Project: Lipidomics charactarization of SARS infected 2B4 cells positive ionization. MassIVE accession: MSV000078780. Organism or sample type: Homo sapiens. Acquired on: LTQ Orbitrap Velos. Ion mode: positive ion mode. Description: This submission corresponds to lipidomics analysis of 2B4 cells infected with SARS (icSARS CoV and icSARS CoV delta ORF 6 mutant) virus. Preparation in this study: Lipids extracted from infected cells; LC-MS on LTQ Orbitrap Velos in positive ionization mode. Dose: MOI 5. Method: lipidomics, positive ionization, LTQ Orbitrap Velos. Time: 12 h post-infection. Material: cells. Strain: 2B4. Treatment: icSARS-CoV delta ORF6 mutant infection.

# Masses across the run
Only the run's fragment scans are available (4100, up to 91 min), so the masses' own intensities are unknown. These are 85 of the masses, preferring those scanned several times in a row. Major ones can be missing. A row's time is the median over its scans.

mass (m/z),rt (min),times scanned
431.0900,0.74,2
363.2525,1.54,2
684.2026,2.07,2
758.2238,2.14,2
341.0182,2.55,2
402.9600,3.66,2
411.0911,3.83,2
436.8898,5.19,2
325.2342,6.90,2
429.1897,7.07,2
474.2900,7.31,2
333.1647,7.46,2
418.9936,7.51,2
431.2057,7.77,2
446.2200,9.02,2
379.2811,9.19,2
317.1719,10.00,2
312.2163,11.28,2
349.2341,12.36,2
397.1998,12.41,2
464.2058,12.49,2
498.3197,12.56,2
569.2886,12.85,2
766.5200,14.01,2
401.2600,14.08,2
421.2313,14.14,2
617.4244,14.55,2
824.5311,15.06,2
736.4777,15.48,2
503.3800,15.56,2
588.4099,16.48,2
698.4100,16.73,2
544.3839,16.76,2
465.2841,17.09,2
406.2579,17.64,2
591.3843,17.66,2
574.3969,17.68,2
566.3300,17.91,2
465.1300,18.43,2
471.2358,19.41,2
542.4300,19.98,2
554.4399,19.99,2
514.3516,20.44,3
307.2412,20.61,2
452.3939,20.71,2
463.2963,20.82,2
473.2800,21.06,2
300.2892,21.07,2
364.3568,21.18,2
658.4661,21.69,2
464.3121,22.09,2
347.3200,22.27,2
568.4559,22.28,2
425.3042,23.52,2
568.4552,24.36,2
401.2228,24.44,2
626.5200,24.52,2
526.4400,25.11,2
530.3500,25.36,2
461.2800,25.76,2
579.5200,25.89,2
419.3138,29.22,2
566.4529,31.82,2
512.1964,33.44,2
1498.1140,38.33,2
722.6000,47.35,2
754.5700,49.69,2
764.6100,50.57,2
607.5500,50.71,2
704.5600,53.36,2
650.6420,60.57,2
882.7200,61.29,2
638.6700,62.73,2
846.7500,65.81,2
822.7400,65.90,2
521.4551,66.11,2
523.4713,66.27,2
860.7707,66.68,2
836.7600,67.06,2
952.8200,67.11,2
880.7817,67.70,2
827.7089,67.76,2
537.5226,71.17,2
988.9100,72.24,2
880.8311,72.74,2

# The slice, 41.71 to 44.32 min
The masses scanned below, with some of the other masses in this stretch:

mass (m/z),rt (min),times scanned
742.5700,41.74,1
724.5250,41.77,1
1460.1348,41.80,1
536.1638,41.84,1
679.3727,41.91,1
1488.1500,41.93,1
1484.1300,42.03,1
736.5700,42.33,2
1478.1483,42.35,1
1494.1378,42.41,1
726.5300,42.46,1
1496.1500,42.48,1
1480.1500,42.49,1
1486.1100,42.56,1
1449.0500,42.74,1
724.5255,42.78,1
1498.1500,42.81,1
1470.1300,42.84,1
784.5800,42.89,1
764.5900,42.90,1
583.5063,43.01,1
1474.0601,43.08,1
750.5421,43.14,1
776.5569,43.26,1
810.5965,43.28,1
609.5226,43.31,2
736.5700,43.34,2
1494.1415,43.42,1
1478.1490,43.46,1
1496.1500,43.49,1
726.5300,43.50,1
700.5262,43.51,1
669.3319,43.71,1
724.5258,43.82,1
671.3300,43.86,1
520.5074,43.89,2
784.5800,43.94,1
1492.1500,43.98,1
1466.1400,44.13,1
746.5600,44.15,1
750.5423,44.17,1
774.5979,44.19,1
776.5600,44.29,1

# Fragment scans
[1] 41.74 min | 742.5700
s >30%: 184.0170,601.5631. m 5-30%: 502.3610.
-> Best ion formula, uncertain: C42H81NO7P+. A better scan would help confirm this.

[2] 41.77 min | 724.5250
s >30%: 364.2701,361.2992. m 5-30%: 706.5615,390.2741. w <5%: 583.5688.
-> Ion formula C41H75NO7P+; adduct and structure open. A better scan would help confirm this.

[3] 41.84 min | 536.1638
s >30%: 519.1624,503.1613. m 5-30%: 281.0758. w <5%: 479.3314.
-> Reads as siloxane background ion. A better scan would help confirm this.

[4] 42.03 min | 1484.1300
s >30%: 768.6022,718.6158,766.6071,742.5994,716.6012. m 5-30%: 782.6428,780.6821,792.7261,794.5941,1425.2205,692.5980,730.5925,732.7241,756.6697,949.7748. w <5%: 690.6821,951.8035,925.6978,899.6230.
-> Best ion formula, uncertain: C84H161N2O14P2+. This ion alone may not settle the call. Much of the strong signal is not assigned to this ion.

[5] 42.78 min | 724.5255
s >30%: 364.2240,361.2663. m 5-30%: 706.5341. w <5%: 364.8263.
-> Tentatively the lipid PE 36:3 (C41H76NO8P, [M+H-H2O]+). A better scan would help confirm this.
Peak formulas, by exact mass: 364.2240 C17H35NO5P+

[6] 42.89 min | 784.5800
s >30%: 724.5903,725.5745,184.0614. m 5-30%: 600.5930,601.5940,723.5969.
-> Best ion formula, uncertain: C44H83NO8P+.

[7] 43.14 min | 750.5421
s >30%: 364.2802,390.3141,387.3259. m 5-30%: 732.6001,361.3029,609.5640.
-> Best ion formula, uncertain: C43H77NO7P+. A better scan would help confirm this.
Peak formulas, by exact mass: 387.3259 C26H43O2+

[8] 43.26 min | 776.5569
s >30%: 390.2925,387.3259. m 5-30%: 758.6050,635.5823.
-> Best ion formula, uncertain: C45H79NO7P+. Class: Glycerophospholipids. A better scan would help confirm this.
Peak formulas, by exact mass: 387.3259 C26H43O2+

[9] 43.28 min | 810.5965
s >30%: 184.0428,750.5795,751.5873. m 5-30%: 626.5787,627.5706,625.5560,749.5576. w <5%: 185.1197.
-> Likely formula C46H84NO8P ([M+H]+, ion C46H85NO8P+). Class: Glycerophospholipids.
Peak formulas, by exact mass: 751.5873 C44H82NO6P+•; 750.5795 C44H81NO6P+; 627.5706 C42H75O3+; 625.5560 C42H73O3+

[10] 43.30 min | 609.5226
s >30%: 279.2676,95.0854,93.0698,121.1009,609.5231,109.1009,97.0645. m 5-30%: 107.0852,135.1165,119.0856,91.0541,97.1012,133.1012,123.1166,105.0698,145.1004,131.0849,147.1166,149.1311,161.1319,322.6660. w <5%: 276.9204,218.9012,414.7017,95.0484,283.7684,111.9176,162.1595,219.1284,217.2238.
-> Formula candidates: C41H69O3+ 0.77. If right, neutral C41H68O3, [M+H]+. If C41H69O3+: assigned ions: 279.2676 C19H35O+, 161.1319 C12H17+, 147.1166 C11H15+, 145.1004 C11H13+, 135.1165 C10H15+, 133.1012 C10H13+, 131.0849 C10H11+, 123.1166 C9H15+, 121.1009 C9H13+, 119.0856 C9H11+, 109.1009 C8H13+, 107.0852 C8H11+, 105.0698 C8H9+, 97.1012 C7H13+, 97.0645 C6H9O+, 95.0854 C7H11+, 95.0484 C6H7O+, 93.0698 C7H9+, 91.0541 C7H7+.

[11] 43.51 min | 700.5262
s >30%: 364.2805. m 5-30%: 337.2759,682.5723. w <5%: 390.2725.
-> Best ion formula, uncertain: C39H75NO7P+.

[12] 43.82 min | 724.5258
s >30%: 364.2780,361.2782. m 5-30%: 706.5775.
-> Best ion formula, uncertain: C41H75NO7P+. A better scan would help confirm this.

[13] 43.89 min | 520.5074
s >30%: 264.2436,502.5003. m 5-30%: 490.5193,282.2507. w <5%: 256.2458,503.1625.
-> Likely the lipid Cer 34:1;O2 (C34H67NO3, [M+H-H2O]+). A better scan would help confirm this.
Peak formulas, by exact mass: 502.5003 C34H64NO+

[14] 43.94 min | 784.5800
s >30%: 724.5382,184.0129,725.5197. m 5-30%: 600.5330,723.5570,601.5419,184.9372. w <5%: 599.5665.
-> Likely formula C44H82NO8P ([M+H]+, ion C44H83NO8P+). A better scan would help confirm this.
Peak formulas, by exact mass: 724.5382 C42H77O7P+•; 600.5330 C39H70NO3+

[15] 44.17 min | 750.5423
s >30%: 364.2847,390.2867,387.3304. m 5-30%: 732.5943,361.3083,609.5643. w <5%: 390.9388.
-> Ion formula C43H77NO7P+; adduct and structure open. A better scan would help confirm this.

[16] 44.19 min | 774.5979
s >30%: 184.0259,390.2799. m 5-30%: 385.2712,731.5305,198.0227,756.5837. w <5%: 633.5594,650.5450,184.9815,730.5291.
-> Best ion formula, uncertain: C43H85NO8P+. A better scan would help confirm this.

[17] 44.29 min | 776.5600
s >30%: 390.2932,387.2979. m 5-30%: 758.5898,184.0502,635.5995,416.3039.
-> Best ion formula, uncertain: C45H79NO7P+. Class: Glycerophospholipids. A better scan would help confirm this.

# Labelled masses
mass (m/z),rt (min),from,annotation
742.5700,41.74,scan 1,tentatively C42H81NO7P+
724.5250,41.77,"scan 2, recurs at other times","probably C41H75NO7P+ (perhaps background, or a peak's tail)"
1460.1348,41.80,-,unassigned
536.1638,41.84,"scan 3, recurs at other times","probably a siloxane background ion (perhaps background, or a peak's tail)"
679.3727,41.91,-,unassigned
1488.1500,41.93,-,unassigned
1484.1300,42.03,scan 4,tentatively C84H161N2O14P2+ (the spectrum may be mixed)
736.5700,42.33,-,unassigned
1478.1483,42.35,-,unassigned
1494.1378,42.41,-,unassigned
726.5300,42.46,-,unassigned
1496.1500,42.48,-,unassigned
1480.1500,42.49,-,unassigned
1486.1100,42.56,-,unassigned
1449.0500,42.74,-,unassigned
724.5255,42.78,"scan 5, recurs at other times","tentatively PE 36:3, C41H76NO8P [M+H-H2O]+ (perhaps background, or a peak's tail)"
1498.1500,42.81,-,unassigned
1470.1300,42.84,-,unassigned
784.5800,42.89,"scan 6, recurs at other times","tentatively C44H83NO8P+ (perhaps background, or a peak's tail)"
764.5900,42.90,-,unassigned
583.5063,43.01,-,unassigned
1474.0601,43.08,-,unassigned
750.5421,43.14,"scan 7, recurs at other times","tentatively C43H77NO7P+ (perhaps background, or a peak's tail)"
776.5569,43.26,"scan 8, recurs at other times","tentatively C45H79NO7P+ (perhaps background, or a peak's tail)"
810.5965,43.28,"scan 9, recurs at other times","probably C46H84NO8P [M+H]+ (perhaps background, or a peak's tail)"
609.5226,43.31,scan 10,unassigned
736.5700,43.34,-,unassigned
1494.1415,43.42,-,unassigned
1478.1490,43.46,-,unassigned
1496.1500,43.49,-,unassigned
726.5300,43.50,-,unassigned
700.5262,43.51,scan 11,tentatively C39H75NO7P+
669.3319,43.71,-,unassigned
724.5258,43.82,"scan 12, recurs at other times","tentatively C41H75NO7P+ (perhaps background, or a peak's tail)"
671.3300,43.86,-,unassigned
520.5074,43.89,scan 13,"likely Cer 34:1;O2, C34H67NO3 [M+H-H2O]+"
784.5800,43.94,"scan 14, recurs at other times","probably C44H82NO8P [M+H]+ (perhaps background, or a peak's tail)"
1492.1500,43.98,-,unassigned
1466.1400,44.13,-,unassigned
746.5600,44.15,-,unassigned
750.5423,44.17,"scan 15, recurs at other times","probably C43H77NO7P+ (perhaps background, or a peak's tail)"
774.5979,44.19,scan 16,tentatively C43H85NO8P+
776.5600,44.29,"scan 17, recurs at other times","tentatively C45H79NO7P+ (perhaps background, or a peak's tail)"